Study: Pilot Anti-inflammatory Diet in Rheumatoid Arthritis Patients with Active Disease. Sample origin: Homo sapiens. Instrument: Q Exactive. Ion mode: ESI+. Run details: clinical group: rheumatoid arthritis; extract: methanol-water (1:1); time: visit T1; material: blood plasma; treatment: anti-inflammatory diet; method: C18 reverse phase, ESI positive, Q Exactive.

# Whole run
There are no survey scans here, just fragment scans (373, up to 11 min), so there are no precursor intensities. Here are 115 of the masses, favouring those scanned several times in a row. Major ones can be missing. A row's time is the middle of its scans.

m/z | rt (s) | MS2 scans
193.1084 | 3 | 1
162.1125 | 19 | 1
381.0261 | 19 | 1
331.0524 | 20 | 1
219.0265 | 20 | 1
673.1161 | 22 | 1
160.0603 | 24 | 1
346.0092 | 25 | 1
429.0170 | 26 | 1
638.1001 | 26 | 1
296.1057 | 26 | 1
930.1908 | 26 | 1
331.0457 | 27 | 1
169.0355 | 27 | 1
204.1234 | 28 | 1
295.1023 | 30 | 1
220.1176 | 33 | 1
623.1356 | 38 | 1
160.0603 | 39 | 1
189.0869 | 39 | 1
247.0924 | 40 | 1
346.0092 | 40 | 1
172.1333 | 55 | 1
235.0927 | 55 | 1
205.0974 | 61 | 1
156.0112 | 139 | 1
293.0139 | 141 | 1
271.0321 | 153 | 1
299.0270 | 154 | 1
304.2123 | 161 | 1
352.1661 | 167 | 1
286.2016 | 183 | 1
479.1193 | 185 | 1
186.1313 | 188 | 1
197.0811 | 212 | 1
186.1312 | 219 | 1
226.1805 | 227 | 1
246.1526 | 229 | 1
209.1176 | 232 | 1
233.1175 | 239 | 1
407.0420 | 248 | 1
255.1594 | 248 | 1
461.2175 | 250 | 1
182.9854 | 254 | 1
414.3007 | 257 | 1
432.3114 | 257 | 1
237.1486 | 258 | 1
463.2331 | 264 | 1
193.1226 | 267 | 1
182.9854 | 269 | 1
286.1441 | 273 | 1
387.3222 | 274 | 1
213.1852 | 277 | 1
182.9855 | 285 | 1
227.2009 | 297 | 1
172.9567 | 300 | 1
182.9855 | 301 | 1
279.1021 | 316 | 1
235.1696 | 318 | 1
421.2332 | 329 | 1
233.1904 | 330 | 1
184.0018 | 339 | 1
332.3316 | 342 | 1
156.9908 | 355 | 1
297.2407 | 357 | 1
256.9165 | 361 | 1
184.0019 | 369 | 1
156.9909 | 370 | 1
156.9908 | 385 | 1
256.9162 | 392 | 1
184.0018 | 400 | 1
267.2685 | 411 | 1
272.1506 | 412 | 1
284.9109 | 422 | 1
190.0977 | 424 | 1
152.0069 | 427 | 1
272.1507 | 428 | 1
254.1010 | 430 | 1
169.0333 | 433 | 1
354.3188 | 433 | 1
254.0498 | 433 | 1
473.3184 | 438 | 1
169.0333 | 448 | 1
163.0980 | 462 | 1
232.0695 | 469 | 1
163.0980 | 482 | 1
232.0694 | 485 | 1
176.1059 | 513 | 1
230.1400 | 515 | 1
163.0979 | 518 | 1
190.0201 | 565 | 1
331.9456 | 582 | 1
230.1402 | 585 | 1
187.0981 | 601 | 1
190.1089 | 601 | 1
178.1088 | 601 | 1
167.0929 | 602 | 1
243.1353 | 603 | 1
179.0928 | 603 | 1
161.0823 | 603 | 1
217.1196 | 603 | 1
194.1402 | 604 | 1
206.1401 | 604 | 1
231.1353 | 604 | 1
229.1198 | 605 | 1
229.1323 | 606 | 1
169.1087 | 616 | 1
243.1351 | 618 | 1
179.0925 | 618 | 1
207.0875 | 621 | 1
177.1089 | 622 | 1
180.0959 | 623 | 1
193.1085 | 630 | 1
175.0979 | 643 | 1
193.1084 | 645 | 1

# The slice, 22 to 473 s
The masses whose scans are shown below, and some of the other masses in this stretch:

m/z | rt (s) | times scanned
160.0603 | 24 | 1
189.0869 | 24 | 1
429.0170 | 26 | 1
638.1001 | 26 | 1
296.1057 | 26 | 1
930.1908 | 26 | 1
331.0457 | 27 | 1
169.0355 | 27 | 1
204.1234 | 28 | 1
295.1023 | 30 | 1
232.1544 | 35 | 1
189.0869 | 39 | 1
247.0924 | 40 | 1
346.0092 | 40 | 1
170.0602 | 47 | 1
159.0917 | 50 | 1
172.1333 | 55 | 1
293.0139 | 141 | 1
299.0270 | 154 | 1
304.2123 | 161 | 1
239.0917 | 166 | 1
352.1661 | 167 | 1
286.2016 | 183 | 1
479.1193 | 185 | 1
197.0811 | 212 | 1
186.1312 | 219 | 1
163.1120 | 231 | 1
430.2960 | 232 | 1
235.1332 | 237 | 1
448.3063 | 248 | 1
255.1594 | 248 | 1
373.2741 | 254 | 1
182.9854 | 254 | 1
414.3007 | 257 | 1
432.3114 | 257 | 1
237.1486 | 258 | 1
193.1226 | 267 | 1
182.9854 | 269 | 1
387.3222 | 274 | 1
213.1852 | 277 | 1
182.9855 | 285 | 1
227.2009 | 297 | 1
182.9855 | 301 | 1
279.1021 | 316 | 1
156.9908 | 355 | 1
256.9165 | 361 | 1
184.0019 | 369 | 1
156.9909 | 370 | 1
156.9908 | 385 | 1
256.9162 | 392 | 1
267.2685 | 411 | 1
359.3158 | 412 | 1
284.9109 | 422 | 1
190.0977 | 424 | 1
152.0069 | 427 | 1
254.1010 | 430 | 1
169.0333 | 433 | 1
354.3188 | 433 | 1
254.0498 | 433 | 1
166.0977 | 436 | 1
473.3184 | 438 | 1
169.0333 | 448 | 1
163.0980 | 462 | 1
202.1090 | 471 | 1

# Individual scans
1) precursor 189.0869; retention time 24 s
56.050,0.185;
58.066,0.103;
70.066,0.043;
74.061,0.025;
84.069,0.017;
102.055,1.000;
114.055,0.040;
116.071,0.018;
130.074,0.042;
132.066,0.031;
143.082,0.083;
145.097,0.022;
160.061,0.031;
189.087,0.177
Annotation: Ion formula C7H13N2O4+; adduct and structure open. Likely class: Carboxylic acids and derivatives. May be an in-source fragment.
Fragment ions: 56.050: C3H6N+; 58.066: C3H8N+; 70.066: C4H8N+; 102.055: C4H8NO2+ (loss of C3H5NO2); 114.055: C5H8NO2+ (loss of C2H5NO2); 143.082: C6H11N2O2+ (loss of CH2O2); 189.087: precursor

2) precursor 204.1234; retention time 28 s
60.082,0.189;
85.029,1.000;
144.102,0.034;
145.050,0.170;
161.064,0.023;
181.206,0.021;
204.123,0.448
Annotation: Ion formula C9H18NO4+; adduct and structure open.
Fragment ions: 60.082: C3H10N+; 85.029: C4H5O2+; 145.050: C6H9O4+ (loss of C3H9N); 204.123: precursor

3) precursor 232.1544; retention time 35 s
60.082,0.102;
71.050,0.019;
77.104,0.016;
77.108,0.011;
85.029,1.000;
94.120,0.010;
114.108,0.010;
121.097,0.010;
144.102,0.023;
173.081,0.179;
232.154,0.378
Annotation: Lipid CAR 4:0 (C11H22NO4, [M]+), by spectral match. The spectrum gives chain length, not branching or attachment site. Compound class: acylcarnitine.
Fragment ions: 60.082: C3H10N+; 71.050: C4H7O+; 85.029: C4H5O2+; 144.102: C7H14NO2+ (loss of C4H8O2); 173.081: C8H13O4+ (loss of C3H9N); 232.154: precursor

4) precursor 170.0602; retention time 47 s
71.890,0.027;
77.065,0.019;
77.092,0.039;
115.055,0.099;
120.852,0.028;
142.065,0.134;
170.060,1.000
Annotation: Ion formula C11H8NO+; adduct and structure open.
Fragment ions: 115.055: C9H7+ (loss of C2HNO); 142.065: C10H8N+ (loss of CO); 170.060: precursor

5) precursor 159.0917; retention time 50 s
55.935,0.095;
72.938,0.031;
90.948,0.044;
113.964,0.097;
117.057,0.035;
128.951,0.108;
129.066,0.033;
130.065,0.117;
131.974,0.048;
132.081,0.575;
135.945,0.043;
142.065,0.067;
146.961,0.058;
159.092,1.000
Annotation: Ion formula C10H11N2+; adduct and structure open.
Fragment ions: 130.065: C9H8N+ (loss of CH3N); 132.081: C9H10N+ (loss of HCN); 142.065: C10H8N+ (loss of NH3); 159.092: precursor

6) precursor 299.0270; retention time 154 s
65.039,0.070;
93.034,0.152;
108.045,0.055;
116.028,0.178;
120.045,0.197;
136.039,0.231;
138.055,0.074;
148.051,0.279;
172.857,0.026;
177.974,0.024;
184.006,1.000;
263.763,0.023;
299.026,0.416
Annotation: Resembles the [M+H]+ spectrum of sulfamethizole (Cc1nnc(NS(=O)(=O)c2ccc(N)cc2)s1, m/z 271.0318); the precursor differs by +CO. Formula C10H10N4O3S2, [M+H]+. Treat the relationship as a lead only.
Fragment ions: 65.039: C5H5+; 93.034: C6H5O+; 108.045: C6H6NO+; 116.028: C3H6N3S+; 120.045: C7H6NO+; 136.039: C7H6NO2+; 138.055: C7H8NO2+; 148.051: C7H6N3O+; 177.974: C3H4N3O2S2+; 184.006: C7H6NO3S+; 299.026: precursor

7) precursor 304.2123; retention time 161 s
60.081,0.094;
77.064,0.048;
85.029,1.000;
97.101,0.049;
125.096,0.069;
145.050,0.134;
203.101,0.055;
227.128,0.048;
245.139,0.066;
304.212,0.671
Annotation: Level 3: CAR 8:0;O | C15H29NO5 | [M+H]+.
Fragment ions: 60.081: C3H10N+; 85.029: C4H5O2+; 97.101: C7H13+; 125.096: C8H13O+; 145.050: C6H9O4+; 227.128: C12H19O4+; 245.139: C12H21O5+ (loss of C3H9N); 304.212: precursor

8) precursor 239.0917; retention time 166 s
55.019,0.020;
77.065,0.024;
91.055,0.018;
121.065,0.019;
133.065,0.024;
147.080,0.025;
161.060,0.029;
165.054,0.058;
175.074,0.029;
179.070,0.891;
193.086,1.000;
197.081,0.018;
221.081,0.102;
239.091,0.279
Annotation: Ion C12H15O5+, likely [M+H]+ of C12H14O5; structure open.
Fragment ions: 165.054: C9H9O3+ (loss of C3H6O2); 179.070: C10H11O3+ (loss of C2H4O2); 193.086: C11H13O3+ (loss of CH2O2); 221.081: C12H13O4+ (loss of H2O); 239.091: precursor
Ranked candidates for C12H14O5 [M+H]+: 0.40 3-carboxy-4-methyl-5-propylene-2-furanpropanoic acid, CC=Cc1oc(CCC(=O)O)c(C(=O)O)c1C; 0.05 3,4-dimethyl-5-carboxyethyl-2-furanacrylic acid, Cc1c(C=CC(=O)O)oc(CCC(=O)O)c1C; 0.55 other

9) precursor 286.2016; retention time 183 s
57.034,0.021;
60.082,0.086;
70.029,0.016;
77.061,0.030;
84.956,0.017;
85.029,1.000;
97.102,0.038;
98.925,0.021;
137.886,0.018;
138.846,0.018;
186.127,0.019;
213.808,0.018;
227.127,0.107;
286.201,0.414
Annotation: acylcarnitine; CAR 8:1; C15H27NO4; [M+H]+.
Fragment ions: 60.082: C3H10N+; 85.029: C4H5O2+; 227.127: C12H19O4+ (loss of C3H9N); 286.201: precursor

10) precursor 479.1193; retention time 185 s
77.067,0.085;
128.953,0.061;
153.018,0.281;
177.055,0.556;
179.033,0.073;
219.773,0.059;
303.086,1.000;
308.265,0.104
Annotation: Ion formula C22H23O12+; adduct and structure open. Likely class: Flavonoids.
Fragment ions: 153.018: C7H5O4+; 177.055: C10H9O3+; 179.033: C9H7O4+; 303.086: C16H15O6+

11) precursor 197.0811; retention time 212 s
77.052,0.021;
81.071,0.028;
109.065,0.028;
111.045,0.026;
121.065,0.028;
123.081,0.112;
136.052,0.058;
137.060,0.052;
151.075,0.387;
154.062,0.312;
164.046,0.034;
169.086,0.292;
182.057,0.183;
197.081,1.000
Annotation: Ion C10H13O4+, likely [M+H]+ of C10H12O4; structure open.
Fragment ions: 81.071: C6H9+; 109.065: C7H9O+ (loss of C3H4O3); 111.045: C6H7O2+ (loss of C4H6O2); 121.065: C8H9O+ (loss of C2H4O3); 123.081: C8H11O+ (loss of C2H2O3); 136.052: C8H8O2+•; 137.060: C8H9O2+ (loss of C2H4O2); 151.075: C9H11O2+ (loss of CH2O2); 154.062: C8H10O3+•; 169.086: C9H13O3+ (loss of CO); 182.057: C9H10O4+•; 197.081: precursor
Ranked candidates for C10H12O4 [M+H]+: 0.07 2,6-dimethoxy-3,5-dimethylcyclohexa-2,5-diene-1,4-dione, COC1=C(C)C(=O)C(C)=C(OC)C1=O; 0.05 Aurantiogliocladin, COC1=C(OC)C(=O)C(C)=C(C)C1=O; 0.04 4,5-dimethoxy-3,6-dimethylcyclohexa-3,5-diene-1,2-dione, COC1=C(C)C(=O)C(=O)C(C)=C1OC; 0.84 other

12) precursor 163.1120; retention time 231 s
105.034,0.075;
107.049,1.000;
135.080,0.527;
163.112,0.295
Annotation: Ion formula C11H15O+; adduct and structure open.
Fragment ions: 105.034: C7H5O+ (loss of C4H10); 107.049: C7H7O+ (loss of C4H8); 135.080: C9H11O+ (loss of C2H4); 163.112: precursor
Ranked candidates for C11H16O2 [M+H-H2O]+: 0.18 1-(4-ethoxyphenyl)propan-1-ol, CCOc1ccc(C(O)CC)cc1; 0.82 other

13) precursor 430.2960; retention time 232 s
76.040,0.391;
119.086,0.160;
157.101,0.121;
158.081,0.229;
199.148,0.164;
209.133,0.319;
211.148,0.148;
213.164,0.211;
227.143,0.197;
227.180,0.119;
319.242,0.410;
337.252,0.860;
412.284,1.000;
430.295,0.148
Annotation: C26H43NO6, seen as [M+H-2H2O]+. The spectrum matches glycocholic acid, CC(CCC(=O)NCC(=O)O)C1CCC2C3C(O)CC4CC(O)CCC4(C)C3CC(O)C12C (MSI level 2). Class: Lipids and lipid-like molecules / Steroids and steroid derivatives.
Fragment ions: 76.040: C2H6NO2+; 119.086: C9H11+; 157.101: C12H13+; 158.081: C7H12NO3+ (piece *C(C)CCC(=O)NCC(=O)O); 199.148: C15H19+; 209.133: C16H17+; 211.148: C16H19+; 213.164: C16H21+; 227.143: C16H19O+; 227.180: C17H23+; 319.242: C24H31+; 337.252: C24H33O+ (loss of C2H7NO3); 412.284: C26H38NO3+ (loss of H2O); 430.295: precursor

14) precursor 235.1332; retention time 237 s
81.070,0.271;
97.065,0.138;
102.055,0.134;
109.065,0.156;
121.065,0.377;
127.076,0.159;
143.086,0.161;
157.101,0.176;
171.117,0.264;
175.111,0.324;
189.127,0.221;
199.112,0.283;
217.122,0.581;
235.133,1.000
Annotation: Ion formula C14H19O3+; adduct and structure open.
Fragment ions: 81.070: C6H9+; 97.065: C6H9O+; 109.065: C7H9O+; 121.065: C8H9O+; 127.076: C7H11O2+; 143.086: C11H11+ (loss of C3H8O3); 157.101: C12H13+ (loss of C2H6O3); 171.117: C13H15+ (loss of CH2O2 + H2O); 175.111: C12H15O+ (loss of C2H4O2); 189.127: C13H17O+ (loss of CH2O2); 199.112: C14H15O+ (loss of 2 H2O); 217.122: C14H17O2+ (loss of H2O); 235.133: precursor

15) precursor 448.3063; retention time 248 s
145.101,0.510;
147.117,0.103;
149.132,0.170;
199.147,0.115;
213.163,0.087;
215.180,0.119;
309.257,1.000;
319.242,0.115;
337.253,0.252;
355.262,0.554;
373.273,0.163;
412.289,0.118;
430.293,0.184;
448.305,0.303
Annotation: Ion formula C26H42NO5+; adduct and structure open. Likely class: Steroids and steroid derivatives.
Fragment ions: 145.101: C11H13+; 147.117: C11H15+; 149.132: C11H17+; 213.163: C16H21+; 215.180: C16H23+; 309.257: C23H33+; 319.242: C24H31+; 337.253: C24H33O+; 355.262: C24H35O2+ (loss of C2H7NO3); 448.305: precursor

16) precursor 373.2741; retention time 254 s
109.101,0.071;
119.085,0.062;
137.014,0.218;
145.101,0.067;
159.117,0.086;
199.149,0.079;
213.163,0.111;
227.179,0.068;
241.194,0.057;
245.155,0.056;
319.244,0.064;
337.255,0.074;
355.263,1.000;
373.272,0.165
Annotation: [M+H-2H2O]+ of C24H40O5: cholic acid, CC(CCC(=O)O)C1CCC2C3C(O)CC4CC(O)CCC4(C)C3CC(O)C12C, or an isomer much like it.
Fragment ions: 109.101: C8H13+; 119.085: C9H11+; 145.101: C11H13+; 159.117: C12H15+; 199.149: C15H19+; 213.163: C16H21+; 227.179: C17H23+; 241.194: C18H25+; 355.263: C24H35O2+ (loss of H2O); 373.272: precursor
Ranked candidates for C24H40O5 [M+H-2H2O]+: 0.44 cholic acid, CC(CCC(=O)O)C1CCC2C3C(O)CC4CC(O)CCC4(C)C3CC(O)C12C; 0.06 3alpha,12alpha,15alpha-Trihydroxy-5beta-cholan-24-oic Acid, CC(CCC(=O)O)C1CC(O)C2C3CCC4CC(O)CCC4(C)C3CC(O)C12C; 0.05 Cygnocholic acid, CC(CCC(=O)O)C1CC(O)C2C3C(O)CC4CC(O)CCC4(C)C3CCC12C; 0.04 1,3,12-Trihydroxycholan-24-oic acid, CC(CCC(=O)O)C1CCC2C3CCC4CC(O)CC(O)C4(C)C3CC(O)C12C; 0.41 other

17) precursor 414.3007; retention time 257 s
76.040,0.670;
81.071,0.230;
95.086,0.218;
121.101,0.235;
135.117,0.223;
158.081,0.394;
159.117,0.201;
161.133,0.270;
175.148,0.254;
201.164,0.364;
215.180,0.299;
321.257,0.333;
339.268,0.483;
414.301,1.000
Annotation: Ion formula C26H40NO3+; adduct and structure open. Likely class: Steroids and steroid derivatives.
Fragment ions: 76.040: C2H6NO2+; 81.071: C6H9+; 95.086: C7H11+; 121.101: C9H13+; 135.117: C10H15+; 158.081: C7H12NO3+; 159.117: C12H15+; 161.133: C12H17+; 175.148: C13H19+; 201.164: C15H21+; 215.180: C16H23+; 339.268: C24H35O+ (loss of C2H5NO2); 414.301: precursor

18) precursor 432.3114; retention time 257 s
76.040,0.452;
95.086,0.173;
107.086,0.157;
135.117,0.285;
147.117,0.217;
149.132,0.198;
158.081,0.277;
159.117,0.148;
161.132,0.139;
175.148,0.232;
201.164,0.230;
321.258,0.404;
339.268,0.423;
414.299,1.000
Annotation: Putatively Glycoursodeoxycholic acid (C26H43NO5, [M+H-H2O]+): CC(CCC(=O)NCC(=O)O)C1CCC2C3C(O)CC4CC(O)CCC4(C)C3CCC12C.
Fragment ions: 76.040: C2H6NO2+; 95.086: C7H11+; 107.086: C8H11+; 135.117: C10H15+; 147.117: C11H15+; 149.132: C11H17+; 158.081: C7H12NO3+ (piece *C(C)CCC(=O)NCC(=O)O); 159.117: C12H15+; 161.132: C12H17+; 175.148: C13H19+; 201.164: C15H21+; 321.258: C24H33+; 339.268: C24H35O+ (loss of C2H7NO3); 414.299: C26H40NO3+ (loss of H2O)

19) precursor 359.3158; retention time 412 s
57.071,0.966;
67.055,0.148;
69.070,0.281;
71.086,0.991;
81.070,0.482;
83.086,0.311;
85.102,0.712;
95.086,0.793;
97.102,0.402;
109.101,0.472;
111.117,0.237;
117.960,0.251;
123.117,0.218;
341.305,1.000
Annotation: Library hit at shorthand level: MG 18:0 | C21H42O4 | [M+H]+. The spectrum gives chain length, not branching or attachment site.
Fragment ions: 57.071: C4H9+; 67.055: C5H7+; 69.070: C5H9+; 71.086: C5H11+; 81.070: C6H9+; 83.086: C6H11+; 85.102: C6H13+; 95.086: C7H11+; 97.102: C7H13+; 109.101: C8H13+; 111.117: C8H15+; 123.117: C9H15+; 341.305: C21H41O3+ (loss of H2O)

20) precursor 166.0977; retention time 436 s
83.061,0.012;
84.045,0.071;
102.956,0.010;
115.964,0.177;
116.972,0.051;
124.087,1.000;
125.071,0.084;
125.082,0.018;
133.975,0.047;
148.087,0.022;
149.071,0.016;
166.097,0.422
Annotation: Ion formula C8H12N3O+; adduct and structure open.
Fragment ions: 84.045: C4H6NO+ (loss of C4H6N2); 124.087: C6H10N3+ (loss of C2H2O); 125.071: C6H9N2O+ (loss of C2H3N); 166.097: precursor

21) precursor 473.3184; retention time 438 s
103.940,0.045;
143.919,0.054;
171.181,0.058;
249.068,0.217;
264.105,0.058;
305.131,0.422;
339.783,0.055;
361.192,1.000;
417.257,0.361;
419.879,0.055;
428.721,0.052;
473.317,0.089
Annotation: Ion C29H46O3P+, likely [M+H]+ of C29H45O3P; structure open.
Fragment ions: 249.068: C13H14O3P+; 305.131: C17H22O3P+; 361.192: C21H30O3P+; 473.317: precursor
Ranked candidates for C29H45O3P [M+H]+: 0.25 CC(C)(C)c1ccc(OP(C)(=O)Oc2ccc(C(C)(C)C)cc2C(C)(C)C)c(C(C)(C)C)c1; 0.14 bis(2,4-ditert-butylphenyl) methyl phosphite, COP(Oc1ccc(C(C)(C)C)cc1C(C)(C)C)Oc1ccc(C(C)(C)C)cc1C(C)(C)C; 0.11 Cc1cc(C(C)(C)C)c(OP(O)Oc2ccc(C(C)(C)C)cc2C(C)(C)C)c(C(C)(C)C)c1; 0.50 other

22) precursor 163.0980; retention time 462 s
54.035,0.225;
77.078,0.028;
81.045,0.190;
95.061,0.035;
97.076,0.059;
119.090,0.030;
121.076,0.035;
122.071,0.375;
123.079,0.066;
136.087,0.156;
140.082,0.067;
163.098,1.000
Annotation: Ion formula C8H11N4+; adduct and structure open.
Fragment ions: 54.035: C3H4N+; 81.045: C4H5N2+ (loss of C4H6N2); 95.061: C5H7N2+ (loss of C3H4N2); 97.076: C5H9N2+ (loss of C3H2N2); 121.076: C7H9N2+ (loss of CH2N2); 122.071: C6H8N3+ (loss of C2H3N); 123.079: C6H9N3+•; 136.087: C7H10N3+ (loss of HCN); 163.098: precursor

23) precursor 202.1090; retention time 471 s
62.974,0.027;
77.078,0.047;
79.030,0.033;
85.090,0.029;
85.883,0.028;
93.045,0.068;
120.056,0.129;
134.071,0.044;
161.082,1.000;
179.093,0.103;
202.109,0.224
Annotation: Ion formula C10H12N5+; adduct and structure open.
Fragment ions: 93.045: C5H5N2+; 120.056: C6H6N3+ (loss of C4H6N2); 134.071: C7H8N3+ (loss of C3H4N2); 161.082: C8H9N4+ (loss of C2H3N); 202.109: precursor

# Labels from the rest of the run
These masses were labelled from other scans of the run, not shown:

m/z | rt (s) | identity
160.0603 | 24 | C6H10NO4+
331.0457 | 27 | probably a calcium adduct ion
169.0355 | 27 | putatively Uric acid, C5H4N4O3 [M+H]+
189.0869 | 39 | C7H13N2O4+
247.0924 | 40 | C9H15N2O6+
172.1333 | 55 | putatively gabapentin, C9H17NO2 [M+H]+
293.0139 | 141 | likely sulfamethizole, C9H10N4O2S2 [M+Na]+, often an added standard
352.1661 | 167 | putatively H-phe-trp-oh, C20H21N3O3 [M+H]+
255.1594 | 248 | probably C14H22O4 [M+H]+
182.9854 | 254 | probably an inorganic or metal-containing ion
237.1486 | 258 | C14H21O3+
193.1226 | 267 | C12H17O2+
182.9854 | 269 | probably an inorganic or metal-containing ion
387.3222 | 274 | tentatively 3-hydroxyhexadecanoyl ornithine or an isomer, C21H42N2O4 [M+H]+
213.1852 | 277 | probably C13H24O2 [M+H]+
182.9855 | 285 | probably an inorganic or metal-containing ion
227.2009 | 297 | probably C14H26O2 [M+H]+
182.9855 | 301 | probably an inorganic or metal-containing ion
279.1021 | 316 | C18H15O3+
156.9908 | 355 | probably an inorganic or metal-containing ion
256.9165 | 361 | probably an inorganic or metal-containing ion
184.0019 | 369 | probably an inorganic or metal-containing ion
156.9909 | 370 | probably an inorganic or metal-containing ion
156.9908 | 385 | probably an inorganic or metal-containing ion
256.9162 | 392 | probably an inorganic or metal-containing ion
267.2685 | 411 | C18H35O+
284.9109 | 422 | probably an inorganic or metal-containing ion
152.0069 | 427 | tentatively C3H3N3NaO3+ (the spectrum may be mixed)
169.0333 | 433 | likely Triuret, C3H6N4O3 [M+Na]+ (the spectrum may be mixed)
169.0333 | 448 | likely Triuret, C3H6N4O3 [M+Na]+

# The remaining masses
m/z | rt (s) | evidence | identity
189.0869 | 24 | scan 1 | C7H13N2O4+
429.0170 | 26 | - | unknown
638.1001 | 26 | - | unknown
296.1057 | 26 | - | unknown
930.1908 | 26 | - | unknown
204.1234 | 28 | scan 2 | C9H18NO4+
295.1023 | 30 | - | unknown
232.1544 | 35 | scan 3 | putatively CAR 4:0, C11H22NO4 [M]+
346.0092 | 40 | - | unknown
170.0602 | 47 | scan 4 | C11H8NO+
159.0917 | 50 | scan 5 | C10H11N2+
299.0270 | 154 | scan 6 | probably C10H10N4O3S2 [M+H]+
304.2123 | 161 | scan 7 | CAR 8:0;O, C15H29NO5 [M+H]+
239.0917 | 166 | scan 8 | probably C12H14O5 [M+H]+
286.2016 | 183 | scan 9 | CAR 8:1, C15H27NO4 [M+H]+
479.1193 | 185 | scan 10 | C22H23O12+
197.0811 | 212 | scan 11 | probably C10H12O4 [M+H]+
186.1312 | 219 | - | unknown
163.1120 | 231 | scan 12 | C11H15O+
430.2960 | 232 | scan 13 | putatively glycocholic acid, C26H43NO6 [M+H-2H2O]+
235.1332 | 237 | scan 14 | C14H19O3+
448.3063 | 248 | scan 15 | C26H42NO5+
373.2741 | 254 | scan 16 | cholic acid or an isomer, C24H40O5 [M+H-2H2O]+
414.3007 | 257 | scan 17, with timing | probably [M+H-2H2O]+ of the molecule that gives 432.3114 (putatively Glycoursodeoxycholic acid)
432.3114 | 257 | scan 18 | putatively Glycoursodeoxycholic acid, C26H43NO5 [M+H-H2O]+
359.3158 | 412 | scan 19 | putatively MG 18:0, C21H42O4 [M+H]+
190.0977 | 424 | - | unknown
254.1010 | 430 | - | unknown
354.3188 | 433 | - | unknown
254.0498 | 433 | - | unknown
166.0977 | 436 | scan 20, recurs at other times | C8H12N3O+ (perhaps background, or a peak's tail)
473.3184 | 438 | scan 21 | probably C29H45O3P [M+H]+
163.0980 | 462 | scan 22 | C8H11N4+
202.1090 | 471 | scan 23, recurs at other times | C10H12N5+ (perhaps background, or a peak's tail)

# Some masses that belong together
- At 257 s, 2 masses probably come from one molecule, putatively Glycoursodeoxycholic acid (C26H43NO5): 432.3114 [M+H-H2O]+ and 414.3007 [M+H-2H2O]+.